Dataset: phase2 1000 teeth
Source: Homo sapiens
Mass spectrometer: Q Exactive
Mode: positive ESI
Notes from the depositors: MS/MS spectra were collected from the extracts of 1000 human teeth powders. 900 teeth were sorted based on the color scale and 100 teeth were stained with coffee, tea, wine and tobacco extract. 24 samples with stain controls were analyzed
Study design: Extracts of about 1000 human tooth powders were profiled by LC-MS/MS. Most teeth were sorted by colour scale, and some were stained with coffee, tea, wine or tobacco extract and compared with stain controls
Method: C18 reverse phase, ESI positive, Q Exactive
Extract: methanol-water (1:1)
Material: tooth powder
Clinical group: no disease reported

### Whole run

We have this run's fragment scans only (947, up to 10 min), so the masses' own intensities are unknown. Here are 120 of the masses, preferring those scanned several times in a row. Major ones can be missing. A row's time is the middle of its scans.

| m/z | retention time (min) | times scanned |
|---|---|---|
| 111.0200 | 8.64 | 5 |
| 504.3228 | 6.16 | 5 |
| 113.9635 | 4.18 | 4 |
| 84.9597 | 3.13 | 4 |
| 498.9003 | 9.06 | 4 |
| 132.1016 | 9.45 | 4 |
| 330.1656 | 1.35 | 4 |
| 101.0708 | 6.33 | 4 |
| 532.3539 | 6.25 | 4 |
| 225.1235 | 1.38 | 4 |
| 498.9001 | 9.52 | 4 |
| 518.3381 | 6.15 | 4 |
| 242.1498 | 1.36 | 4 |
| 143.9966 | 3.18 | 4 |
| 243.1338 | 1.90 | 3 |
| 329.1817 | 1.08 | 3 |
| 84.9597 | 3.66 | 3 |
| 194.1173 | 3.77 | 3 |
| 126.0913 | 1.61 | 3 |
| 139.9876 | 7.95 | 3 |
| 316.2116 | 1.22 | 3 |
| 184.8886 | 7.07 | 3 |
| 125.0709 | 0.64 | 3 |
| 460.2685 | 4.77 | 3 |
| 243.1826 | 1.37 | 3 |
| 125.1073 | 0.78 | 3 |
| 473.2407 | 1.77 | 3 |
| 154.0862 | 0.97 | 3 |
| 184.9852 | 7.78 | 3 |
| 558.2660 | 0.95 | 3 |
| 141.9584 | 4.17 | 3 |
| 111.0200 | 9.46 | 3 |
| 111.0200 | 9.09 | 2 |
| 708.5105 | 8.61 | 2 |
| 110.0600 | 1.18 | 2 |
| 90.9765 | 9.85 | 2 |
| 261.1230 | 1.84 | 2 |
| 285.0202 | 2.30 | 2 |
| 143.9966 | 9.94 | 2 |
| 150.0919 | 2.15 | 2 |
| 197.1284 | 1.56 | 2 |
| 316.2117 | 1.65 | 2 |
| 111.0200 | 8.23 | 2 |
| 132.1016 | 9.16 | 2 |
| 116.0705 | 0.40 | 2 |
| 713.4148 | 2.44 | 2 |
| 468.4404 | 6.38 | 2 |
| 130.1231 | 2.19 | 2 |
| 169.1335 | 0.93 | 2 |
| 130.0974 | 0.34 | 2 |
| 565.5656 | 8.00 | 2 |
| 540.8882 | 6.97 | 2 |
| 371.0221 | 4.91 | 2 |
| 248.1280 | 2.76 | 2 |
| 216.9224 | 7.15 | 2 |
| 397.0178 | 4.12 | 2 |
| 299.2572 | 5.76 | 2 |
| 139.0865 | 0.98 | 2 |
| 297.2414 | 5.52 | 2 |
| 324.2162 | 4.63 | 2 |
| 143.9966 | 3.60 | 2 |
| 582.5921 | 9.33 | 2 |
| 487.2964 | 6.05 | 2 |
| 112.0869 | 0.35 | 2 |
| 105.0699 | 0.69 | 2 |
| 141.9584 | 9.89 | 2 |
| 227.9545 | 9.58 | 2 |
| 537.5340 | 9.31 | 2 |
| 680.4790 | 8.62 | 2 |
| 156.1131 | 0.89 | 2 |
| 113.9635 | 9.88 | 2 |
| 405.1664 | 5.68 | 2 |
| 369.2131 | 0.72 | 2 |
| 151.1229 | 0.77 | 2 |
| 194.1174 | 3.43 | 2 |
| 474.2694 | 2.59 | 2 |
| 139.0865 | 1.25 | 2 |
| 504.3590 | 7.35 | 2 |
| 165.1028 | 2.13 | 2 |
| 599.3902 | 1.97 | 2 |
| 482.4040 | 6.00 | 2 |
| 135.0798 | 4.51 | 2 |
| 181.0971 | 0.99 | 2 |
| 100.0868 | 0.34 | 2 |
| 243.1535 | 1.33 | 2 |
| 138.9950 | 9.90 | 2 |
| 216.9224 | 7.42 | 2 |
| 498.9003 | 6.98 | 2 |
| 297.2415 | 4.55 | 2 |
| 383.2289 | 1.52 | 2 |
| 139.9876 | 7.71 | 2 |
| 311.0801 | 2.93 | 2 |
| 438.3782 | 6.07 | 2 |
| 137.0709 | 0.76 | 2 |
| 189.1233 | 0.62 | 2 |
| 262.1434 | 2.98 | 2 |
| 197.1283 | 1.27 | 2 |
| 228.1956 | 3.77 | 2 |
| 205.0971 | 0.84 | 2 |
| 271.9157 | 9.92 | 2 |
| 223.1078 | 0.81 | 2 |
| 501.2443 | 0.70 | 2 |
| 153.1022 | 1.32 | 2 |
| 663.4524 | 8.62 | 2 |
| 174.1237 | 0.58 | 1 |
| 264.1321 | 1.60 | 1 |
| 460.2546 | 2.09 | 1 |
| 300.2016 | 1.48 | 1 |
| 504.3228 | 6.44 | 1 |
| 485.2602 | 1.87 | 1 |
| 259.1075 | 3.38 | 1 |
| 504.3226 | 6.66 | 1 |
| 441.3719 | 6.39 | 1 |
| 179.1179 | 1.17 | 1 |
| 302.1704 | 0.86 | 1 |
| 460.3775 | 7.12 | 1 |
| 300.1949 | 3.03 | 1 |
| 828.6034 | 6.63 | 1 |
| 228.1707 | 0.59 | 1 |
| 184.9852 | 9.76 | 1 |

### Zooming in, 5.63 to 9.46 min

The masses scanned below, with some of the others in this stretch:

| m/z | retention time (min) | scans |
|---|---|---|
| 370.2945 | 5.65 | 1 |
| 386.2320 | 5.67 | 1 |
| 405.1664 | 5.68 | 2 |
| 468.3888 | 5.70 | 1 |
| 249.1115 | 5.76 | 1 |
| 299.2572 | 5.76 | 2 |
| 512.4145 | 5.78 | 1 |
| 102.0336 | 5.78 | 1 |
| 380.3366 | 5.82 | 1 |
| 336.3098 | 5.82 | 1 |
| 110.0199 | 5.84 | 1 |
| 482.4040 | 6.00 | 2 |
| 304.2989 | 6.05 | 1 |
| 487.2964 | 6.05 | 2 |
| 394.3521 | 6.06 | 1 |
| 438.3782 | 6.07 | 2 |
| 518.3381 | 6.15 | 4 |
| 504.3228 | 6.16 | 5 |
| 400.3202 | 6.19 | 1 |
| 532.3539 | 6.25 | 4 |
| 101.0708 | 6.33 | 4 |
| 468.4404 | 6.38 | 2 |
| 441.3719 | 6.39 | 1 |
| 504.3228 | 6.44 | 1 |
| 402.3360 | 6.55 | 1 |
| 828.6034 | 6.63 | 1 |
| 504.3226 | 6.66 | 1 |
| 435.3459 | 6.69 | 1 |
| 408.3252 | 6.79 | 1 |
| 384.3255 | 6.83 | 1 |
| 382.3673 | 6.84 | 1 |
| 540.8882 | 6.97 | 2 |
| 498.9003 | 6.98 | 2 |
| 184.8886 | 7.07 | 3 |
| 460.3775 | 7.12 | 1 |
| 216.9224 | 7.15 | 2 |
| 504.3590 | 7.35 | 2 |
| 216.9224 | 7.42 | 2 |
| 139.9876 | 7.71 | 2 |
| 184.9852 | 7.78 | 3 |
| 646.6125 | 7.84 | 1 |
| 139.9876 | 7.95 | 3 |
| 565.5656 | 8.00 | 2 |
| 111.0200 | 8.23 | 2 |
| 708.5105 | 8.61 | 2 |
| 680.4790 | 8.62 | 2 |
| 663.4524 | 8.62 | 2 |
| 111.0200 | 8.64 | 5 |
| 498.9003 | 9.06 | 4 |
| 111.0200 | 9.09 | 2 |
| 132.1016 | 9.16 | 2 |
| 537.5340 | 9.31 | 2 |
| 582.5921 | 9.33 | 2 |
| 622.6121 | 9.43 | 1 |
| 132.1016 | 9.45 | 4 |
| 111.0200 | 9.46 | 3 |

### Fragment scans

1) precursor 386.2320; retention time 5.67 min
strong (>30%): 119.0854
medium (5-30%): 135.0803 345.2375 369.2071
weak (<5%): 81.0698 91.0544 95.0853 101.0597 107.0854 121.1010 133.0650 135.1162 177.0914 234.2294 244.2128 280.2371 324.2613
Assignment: Ion C23H32NO4+, likely [M+NH4]+ of C23H28O4; structure open. Estimated probability 0.76.
Ranked candidates for C23H28O4 [M+NH4]+: 13% Cc1cc(C)cc(C2OCC3(CO2)COC(c2cc(C)cc(C)c2)OC3)c1; 8% Cc1ccc(C2OCC3(CO2)COC(c2ccc(C)cc2C)OC3)c(C)c1; 7% Cc1ccc(C)c(C2OCC3(CO2)COC(c2cc(C)ccc2C)OC3)c1; 6% Cc1ccc(C2OCC3(CO2)COC(c2ccc(C)c(C)c2)OC3)cc1C (in silico); 4% CCc1ccc(C2OCC3(CO2)COC(c2ccc(CC)cc2)OC3)cc1 (in silico); 62% not listed
Peak assignments: 107.0854 C8H11+; 119.0854 C9H11+; 135.0803 C9H11O+; 369.2071 C23H29O4+ (loss of NH3)

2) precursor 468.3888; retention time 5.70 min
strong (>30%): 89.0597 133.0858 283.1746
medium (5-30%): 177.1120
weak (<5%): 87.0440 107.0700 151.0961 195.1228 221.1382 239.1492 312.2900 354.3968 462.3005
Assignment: Ion C24H54NO7+, likely [M+NH4]+ of C24H50O7; structure open. Estimated probability 0.84.
Ranked candidates for C24H50O7 [M+NH4]+: 38% Hexaethylene glycol monododecyl ether, CCCCCCCCCCCCOCCOCCOCCOCCOCCOCCO; 5% CCCCCCCCCCC(C)OCCOCCOCCOCCOCCOCCO (in silico); 57% not listed
Peak assignments: 195.1228 C8H19O5+; 283.1746 C12H27O7+ (loss of C12H27N)

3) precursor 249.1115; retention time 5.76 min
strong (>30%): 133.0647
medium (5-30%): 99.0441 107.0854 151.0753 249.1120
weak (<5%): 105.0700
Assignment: The ion is C14H17O4+. Estimated probability 1.00.
Peak assignments: 99.0441 C5H7O2+ (loss of C9H10O2); 107.0854 C8H11+ (loss of C6H6O4); 133.0647 C9H9O+ (loss of C5H8O3); 151.0753 C9H11O2+ (loss of C5H6O2); 249.1120 C14H17O4+ precursor

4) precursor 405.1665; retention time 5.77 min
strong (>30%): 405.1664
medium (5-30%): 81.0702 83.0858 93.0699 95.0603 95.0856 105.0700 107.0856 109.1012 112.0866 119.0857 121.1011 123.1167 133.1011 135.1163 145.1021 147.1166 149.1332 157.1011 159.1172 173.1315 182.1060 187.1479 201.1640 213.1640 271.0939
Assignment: Best ion formula, uncertain: C23H26NaO5+. This scan alone may not settle the call. Estimated probability 0.72.
Ranked candidates for C23H26O5 [M+Na]+: 13% COc1ccc(C2CC(=O)c3c(OC)cc(OC)c(CC=C(C)C)c3O2)cc1; 87% not listed
Peak assignments: 81.0702 C6H9+; 83.0858 C6H11+; 93.0699 C7H9+; 95.0856 C7H11+; 105.0700 C8H9+; 107.0856 C8H11+; 109.1012 C8H13+; 119.0857 C9H11+; 121.1011 C9H13+; 123.1167 C9H15+; 133.1011 C10H13+; 135.1163 C10H15+; 145.1021 C11H13+; 147.1166 C11H15+; 149.1332 C11H17+; 157.1011 C12H13+; 159.1172 C12H15+; 173.1315 C13H17+; 187.1479 C14H19+; 201.1640 C15H21+; 213.1640 C16H21+ (loss of C7H5NaO5); 271.0939 C14H16NaO4+ (loss of C9H10O); 405.1664 C23H26NaO5+ precursor

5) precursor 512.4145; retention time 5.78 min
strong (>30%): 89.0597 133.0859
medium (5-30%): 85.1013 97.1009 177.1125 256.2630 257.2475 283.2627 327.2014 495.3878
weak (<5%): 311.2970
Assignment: Tentatively Dodecylheptaglycol, CCCCCCCCCCCCOCCOCCOCCOCCOCCOCCOCCO or a related isomer (C26H54O8, [M+NH4]+). Estimated probability 0.69.
Peak assignments: 85.1013 C6H13+; 89.0597 C4H9O2+; 97.1009 C7H13+; 133.0859 C6H13O3+; 177.1125 C8H17O4+; 256.2630 C16H34NO+; 257.2475 C16H33O2+; 327.2014 C14H31O8+ (loss of C12H27N); 495.3878 C26H55O8+ (loss of NH3)

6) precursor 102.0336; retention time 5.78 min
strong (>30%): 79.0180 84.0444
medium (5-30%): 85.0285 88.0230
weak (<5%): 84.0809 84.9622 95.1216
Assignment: No confident formula. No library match.

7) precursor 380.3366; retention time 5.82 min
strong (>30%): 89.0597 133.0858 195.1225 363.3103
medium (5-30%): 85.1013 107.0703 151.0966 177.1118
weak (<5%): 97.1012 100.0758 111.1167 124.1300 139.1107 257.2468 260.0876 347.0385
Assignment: [M+NH4]+ of C20H42O5; probably 3,6,9,12-Tetraoxatetracosan-1-ol, CCCCCCCCCCCCOCCOCCOCCOCCO or a near isomer. Estimated probability 0.83.
Peak assignments: 85.1013 C6H13+; 107.0703 C4H11O3+; 151.0966 C6H15O4+; 195.1225 C8H19O5+ (loss of C12H27N); 363.3103 C20H43O5+ (loss of NH3)

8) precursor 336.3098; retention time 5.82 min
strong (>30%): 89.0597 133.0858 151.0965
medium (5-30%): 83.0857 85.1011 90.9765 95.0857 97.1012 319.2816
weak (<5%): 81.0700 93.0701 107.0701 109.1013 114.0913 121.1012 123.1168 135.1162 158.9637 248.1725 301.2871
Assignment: [M+NH4]+ of C18H38O4; probably Triethylene Glycol Monododecyl Ether, CCCCCCCCCCCCOCCOCCOCCO or a near isomer. Estimated probability 0.71.
Peak assignments: 83.0857 C6H11+; 85.1011 C6H13+; 95.0857 C7H11+; 97.1012 C7H13+; 151.0965 C6H15O4+ (loss of C12H27N)

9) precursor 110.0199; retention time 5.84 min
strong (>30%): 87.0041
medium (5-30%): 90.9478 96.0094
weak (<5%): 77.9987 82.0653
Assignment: Likely inorganic or metal-containing ion. Estimated probability 0.92.

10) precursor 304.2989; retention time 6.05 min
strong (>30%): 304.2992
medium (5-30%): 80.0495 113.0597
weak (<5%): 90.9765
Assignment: Cetylpyridinium, CCCCCCCCCCCCCCCC[n+]1ccccc1 or a close isomer (C21H38N, [M]+). Estimated probability 0.90.
Peak assignments: 80.0495 C5H6N+; 304.2992 C21H38N+ precursor

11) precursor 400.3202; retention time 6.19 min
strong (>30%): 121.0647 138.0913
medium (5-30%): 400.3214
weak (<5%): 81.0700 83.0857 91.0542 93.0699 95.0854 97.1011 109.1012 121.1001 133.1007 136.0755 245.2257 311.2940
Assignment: Lipid FA 18:2 amide of tyramine (C26H41NO2, [M+H]+), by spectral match. Double-bond position and branching are not determined.
Peak assignments: 81.0700 C6H9+; 83.0857 C6H11+; 91.0542 C7H7+; 93.0699 C7H9+; 95.0854 C7H11+; 97.1011 C7H13+; 109.1012 C8H13+; 121.0647 C8H9O+; 121.1001 C9H13+; 133.1007 C10H13+; 136.0755 C8H10NO+; 138.0913 C8H12NO+; 245.2257 C18H29+ (loss of C8H13NO2); 400.3214 C26H42NO2+ precursor

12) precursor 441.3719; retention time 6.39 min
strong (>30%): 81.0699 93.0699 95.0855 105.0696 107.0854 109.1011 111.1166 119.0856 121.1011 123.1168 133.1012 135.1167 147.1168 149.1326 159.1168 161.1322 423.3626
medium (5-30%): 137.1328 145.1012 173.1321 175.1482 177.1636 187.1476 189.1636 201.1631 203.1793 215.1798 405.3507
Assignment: The ion is C30H49O2+. Estimated probability 1.00.
Ranked candidates for C30H48O2 [M+H]+: 8% allobetulone, CC1(C)CCC23CCC4(C)C(CCC5C6(C)CCC(=O)C(C)(C)C6CCC54C)C2C1OC3; 4% Betulinaldehyde, C=C(C)C1CCC2(C=O)CCC3(C)C(CCC4C5(C)CCC(O)C(C)(C)C5CCC43C)C12; 4% CC1(C)CCC23CCC4(C)C(CCC5C6(C)C(=O)CCC(C)(C)C6CCC54C)C2C1OC3; 3% C=C(C=O)C1CCC2(C)CCC3(C)C(CCC4C5(C)CCC(O)C(C)(C)C5CCC43C)C12; 81% not listed
Peak assignments: 81.0699 C6H9+; 93.0699 C7H9+; 95.0855 C7H11+; 105.0696 C8H9+; 107.0854 C8H11+; 109.1011 C8H13+; 111.1166 C8H15+; 119.0856 C9H11+; 121.1011 C9H13+; 123.1168 C9H15+; 133.1012 C10H13+; 135.1167 C10H15+; 137.1328 C10H17+; 145.1012 C11H13+; 147.1168 C11H15+; 149.1326 C11H17+; 159.1168 C12H15+; 161.1322 C12H17+; 173.1321 C13H17+; 175.1482 C13H19+; 177.1636 C13H21+; 187.1476 C14H19+; 189.1636 C14H21+; 201.1631 C15H21+; 203.1793 C15H23+; 215.1798 C16H23+; 405.3507 C30H45+ (loss of 2 H2O); 423.3626 C30H47O+ (loss of H2O)

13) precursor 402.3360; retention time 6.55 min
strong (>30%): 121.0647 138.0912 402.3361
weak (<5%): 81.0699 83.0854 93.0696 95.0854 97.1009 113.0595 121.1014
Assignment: Ion C26H44NO2+, likely [M+H]+ of C26H43NO2; structure open. Estimated probability 0.94.
Peak assignments: 121.0647 C8H9O+; 138.0912 C8H12NO+; 402.3361 C26H44NO2+ precursor

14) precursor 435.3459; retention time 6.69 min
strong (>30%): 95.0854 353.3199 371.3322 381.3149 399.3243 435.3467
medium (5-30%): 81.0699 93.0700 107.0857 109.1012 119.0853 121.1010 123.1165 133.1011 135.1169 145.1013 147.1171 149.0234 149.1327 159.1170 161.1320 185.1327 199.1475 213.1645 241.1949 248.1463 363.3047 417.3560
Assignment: Ion C27H47O4+, likely [M+H]+ of C27H46O4; structure open. Estimated probability 0.93.
Peak assignments: 81.0699 C6H9+; 93.0700 C7H9+; 95.0854 C7H11+; 107.0857 C8H11+; 109.1012 C8H13+; 119.0853 C9H11+; 121.1010 C9H13+; 123.1165 C9H15+; 133.1011 C10H13+; 135.1169 C10H15+; 145.1013 C11H13+; 147.1171 C11H15+; 149.0234 C8H5O3+; 149.1327 C11H17+; 159.1170 C12H15+; 161.1320 C12H17+; 185.1327 C14H17+; 199.1475 C15H19+; 213.1645 C16H21+; 353.3199 C26H41+; 363.3047 C27H39+; 371.3322 C26H43O+ (loss of CH2O2 + H2O); 381.3149 C27H41O+ (loss of 3 H2O); 399.3243 C27H43O2+ (loss of 2 H2O); 435.3467 C27H47O4+ precursor

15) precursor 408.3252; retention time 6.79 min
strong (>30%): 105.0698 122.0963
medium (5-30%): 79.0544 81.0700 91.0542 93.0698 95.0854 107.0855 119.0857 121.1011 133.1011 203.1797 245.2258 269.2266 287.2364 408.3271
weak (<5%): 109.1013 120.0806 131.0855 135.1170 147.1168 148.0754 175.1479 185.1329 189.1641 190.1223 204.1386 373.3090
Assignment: Ion C28H42NO+, likely [M+H]+ of C28H41NO; structure open. Estimated probability 0.96.
Peak assignments: 79.0544 C6H7+; 81.0700 C6H9+; 91.0542 C7H7+; 93.0698 C7H9+; 95.0854 C7H11+; 105.0698 C8H9+; 107.0855 C8H11+; 109.1013 C8H13+; 119.0857 C9H11+; 121.1011 C9H13+; 122.0963 C8H12N+; 131.0855 C10H11+; 133.1011 C10H13+; 135.1170 C10H15+; 147.1168 C11H15+; 190.1223 C12H16NO+; 203.1797 C15H23+; 245.2258 C18H29+ (loss of C10H13NO); 269.2266 C20H29+ (loss of C8H13NO); 287.2364 C20H31O+ (loss of C8H11N); 408.3271 C28H42NO+ precursor

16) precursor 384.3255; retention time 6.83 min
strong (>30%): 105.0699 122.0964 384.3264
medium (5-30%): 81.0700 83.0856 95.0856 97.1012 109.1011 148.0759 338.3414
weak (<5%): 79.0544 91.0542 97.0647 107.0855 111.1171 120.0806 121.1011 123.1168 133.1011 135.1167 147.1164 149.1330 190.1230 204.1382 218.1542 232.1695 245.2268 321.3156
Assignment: Ion C26H42NO+, likely [M+H]+ of C26H41NO; structure open. Estimated probability 0.75.
Peak assignments: 81.0700 C6H9+; 83.0856 C6H11+; 95.0856 C7H11+; 97.1012 C7H13+; 105.0699 C8H9+; 109.1011 C8H13+; 122.0964 C8H12N+; 148.0759 C9H10NO+; 384.3264 C26H42NO+ precursor

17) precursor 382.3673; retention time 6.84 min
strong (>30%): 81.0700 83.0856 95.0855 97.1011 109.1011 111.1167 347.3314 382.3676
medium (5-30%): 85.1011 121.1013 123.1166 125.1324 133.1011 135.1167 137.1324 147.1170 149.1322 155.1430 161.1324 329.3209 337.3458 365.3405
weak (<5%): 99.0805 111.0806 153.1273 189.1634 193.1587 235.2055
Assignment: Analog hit: a known compound | NCCCCCCCCCCCCCCCC(=O)C1CCCCC1 | [M+H]+ | delta +44.0262 | +C2H4O. So [M+H]+ of C24H47NO2. The scaffold is a hypothesis.
Peak assignments: 81.0700 C6H9+; 83.0856 C6H11+; 85.1011 C6H13+; 95.0855 C7H11+; 97.1011 C7H13+; 109.1011 C8H13+; 111.0806 C7H11O+; 111.1167 C8H15+; 121.1013 C9H13+; 123.1166 C9H15+; 125.1324 C9H17+; 135.1167 C10H15+; 149.1322 C11H17+; 153.1273 C10H17O+; 155.1430 C10H19O+; 193.1587 C13H21O+; 347.3314 C24H43O+ (loss of H2O + NH3); 365.3405 C24H45O2+ (loss of NH3); 382.3676 C24H48NO2+ precursor

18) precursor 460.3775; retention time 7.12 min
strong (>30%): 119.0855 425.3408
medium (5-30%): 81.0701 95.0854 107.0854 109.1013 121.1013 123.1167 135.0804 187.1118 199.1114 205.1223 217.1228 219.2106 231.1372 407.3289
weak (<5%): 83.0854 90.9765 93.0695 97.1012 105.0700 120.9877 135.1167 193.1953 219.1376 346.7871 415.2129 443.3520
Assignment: Ion C29H50NO3+, likely [M+NH4]+ of C29H46O3; structure open. Estimated probability 0.97.
Peak assignments: 81.0701 C6H9+; 95.0854 C7H11+; 107.0854 C8H11+; 109.1013 C8H13+; 119.0855 C9H11+; 121.1013 C9H13+; 123.1167 C9H15+; 135.0804 C9H11O+; 187.1118 C13H15O+; 199.1114 C14H15O+; 205.1223 C13H17O2+; 217.1228 C14H17O2+; 219.2106 C16H27+; 231.1372 C15H19O2+; 407.3289 C29H43O+ (loss of 2 H2O + NH3); 425.3408 C29H45O2+ (loss of H2O + NH3)

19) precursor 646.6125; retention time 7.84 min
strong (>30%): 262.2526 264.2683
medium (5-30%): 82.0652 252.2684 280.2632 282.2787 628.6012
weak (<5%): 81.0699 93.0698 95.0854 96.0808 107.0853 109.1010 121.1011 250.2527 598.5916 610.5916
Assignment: [M+H]+ of Cer 42:3;O2, C42H79NO3 (rule-based lipid annotation).
Peak assignments: 82.0652 C5H8N+; 252.2684 C17H34N+; 262.2526 C18H32N+; 264.2683 C18H34N+; 280.2632 C18H34NO+; 282.2787 C18H36NO+; 628.6012 C42H78NO2+ (loss of H2O)

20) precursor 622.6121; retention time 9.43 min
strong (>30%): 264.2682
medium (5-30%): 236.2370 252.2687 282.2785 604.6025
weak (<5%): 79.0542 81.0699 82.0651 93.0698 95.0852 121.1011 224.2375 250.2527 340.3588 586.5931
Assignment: Fragments are those of a ceramide. Mass fits Cer 18:1;O2/22:0, C40H79NO3, as [M+H]+.
Peak assignments: 236.2370 C16H30N+; 252.2687 C17H34N+; 264.2682 C18H34N+; 282.2785 C18H36NO+; 604.6025 C40H78NO2+ (loss of H2O)

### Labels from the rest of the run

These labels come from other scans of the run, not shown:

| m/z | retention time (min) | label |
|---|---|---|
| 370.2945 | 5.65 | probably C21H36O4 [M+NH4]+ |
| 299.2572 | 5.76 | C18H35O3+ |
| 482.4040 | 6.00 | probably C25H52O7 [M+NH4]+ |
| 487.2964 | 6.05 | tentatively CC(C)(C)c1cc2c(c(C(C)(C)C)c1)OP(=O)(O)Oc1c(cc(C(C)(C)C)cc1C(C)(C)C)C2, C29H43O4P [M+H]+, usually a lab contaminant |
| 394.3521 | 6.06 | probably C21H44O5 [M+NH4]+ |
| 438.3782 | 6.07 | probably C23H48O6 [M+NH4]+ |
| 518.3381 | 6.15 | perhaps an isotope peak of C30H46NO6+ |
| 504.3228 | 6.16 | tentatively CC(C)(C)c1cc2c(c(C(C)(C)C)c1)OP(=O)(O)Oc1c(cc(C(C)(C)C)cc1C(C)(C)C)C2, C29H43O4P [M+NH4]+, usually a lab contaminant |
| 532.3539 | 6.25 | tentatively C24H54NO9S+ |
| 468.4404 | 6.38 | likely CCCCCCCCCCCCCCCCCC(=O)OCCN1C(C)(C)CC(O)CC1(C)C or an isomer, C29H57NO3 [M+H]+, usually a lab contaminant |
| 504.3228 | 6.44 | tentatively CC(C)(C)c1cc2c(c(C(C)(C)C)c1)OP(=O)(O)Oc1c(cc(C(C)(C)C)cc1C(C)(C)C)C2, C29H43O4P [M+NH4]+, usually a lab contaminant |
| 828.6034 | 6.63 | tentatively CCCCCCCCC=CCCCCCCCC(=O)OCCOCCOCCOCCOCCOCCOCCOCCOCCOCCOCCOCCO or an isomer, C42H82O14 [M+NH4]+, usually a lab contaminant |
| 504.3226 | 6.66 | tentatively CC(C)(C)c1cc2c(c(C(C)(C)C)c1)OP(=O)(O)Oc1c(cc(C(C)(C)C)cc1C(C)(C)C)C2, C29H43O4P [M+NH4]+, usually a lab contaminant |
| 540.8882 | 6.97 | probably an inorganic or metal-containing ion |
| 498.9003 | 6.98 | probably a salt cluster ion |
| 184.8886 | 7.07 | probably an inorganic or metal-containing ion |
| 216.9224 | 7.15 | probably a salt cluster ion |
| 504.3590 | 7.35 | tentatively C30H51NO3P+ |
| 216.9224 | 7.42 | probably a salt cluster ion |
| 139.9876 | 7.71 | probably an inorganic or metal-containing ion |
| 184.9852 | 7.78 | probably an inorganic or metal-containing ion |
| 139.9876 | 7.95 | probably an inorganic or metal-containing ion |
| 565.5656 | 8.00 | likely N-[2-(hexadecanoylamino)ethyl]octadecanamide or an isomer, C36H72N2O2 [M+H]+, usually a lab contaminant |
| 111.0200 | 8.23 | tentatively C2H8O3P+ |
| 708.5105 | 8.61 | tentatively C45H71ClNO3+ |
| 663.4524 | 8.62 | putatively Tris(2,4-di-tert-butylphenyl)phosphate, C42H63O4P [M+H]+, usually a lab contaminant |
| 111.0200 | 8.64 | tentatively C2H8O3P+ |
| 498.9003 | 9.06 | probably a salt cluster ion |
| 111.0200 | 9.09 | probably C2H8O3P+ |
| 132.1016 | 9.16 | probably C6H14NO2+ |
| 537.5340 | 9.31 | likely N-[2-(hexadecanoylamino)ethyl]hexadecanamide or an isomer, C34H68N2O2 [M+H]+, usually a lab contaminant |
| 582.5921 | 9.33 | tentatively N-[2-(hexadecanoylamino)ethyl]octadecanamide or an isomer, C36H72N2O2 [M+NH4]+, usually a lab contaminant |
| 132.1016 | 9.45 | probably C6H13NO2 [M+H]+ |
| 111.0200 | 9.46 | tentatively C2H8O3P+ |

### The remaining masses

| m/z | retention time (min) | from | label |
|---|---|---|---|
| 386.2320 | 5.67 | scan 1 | probably C23H28O4 [M+NH4]+ |
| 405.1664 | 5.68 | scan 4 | tentatively C23H26NaO5+ |
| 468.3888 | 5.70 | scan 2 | probably C24H50O7 [M+NH4]+ |
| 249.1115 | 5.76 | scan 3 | C14H17O4+ |
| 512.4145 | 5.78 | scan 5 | tentatively Dodecylheptaglycol or an isomer, C26H54O8 [M+NH4]+, usually a lab contaminant |
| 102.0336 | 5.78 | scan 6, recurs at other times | no label (perhaps background, or a peak's tail) |
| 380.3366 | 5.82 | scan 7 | likely 3,6,9,12-Tetraoxatetracosan-1-ol or an isomer, C20H42O5 [M+NH4]+, usually a lab contaminant |
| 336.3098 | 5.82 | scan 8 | likely Triethylene Glycol Monododecyl Ether or an isomer, C18H38O4 [M+NH4]+, usually a lab contaminant |
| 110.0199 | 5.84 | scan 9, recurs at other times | probably an inorganic or metal-containing ion (perhaps background, or a peak's tail) |
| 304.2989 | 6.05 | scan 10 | Cetylpyridinium or an isomer, C21H38N [M]+, usually a lab contaminant |
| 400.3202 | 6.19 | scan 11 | putatively FA 18:2 amide of tyramine, C26H41NO2 [M+H]+ |
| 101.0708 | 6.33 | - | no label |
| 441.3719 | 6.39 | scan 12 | C30H49O2+ |
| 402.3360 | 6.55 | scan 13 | probably C26H43NO2 [M+H]+ |
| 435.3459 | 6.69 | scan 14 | probably C27H46O4 [M+H]+ |
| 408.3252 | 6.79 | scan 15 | probably C28H41NO [M+H]+ |
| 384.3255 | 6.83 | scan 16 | probably C26H41NO [M+H]+ |
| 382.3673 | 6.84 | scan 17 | probably C24H47NO2 [M+H]+ |
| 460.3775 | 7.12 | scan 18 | probably C29H46O3 [M+NH4]+ |
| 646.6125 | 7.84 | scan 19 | Cer 42:3;O2, C42H79NO3 [M+H]+ |
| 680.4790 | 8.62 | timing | probably [M+NH4]+ of the molecule that gives 663.4524 (putatively Tris(2,4-di-tert-butylphenyl)phosphate), usually a lab contaminant |
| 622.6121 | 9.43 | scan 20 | Cer 18:1;O2/22:0, C40H79NO3 [M+H]+ |

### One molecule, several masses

- At 8.62 min, 2 masses probably come from one molecule, putatively Tris(2,4-di-tert-butylphenyl)phosphate (C42H63O4P), usually a lab contaminant: 663.4524 [M+H]+ and 680.4790 [M+NH4]+.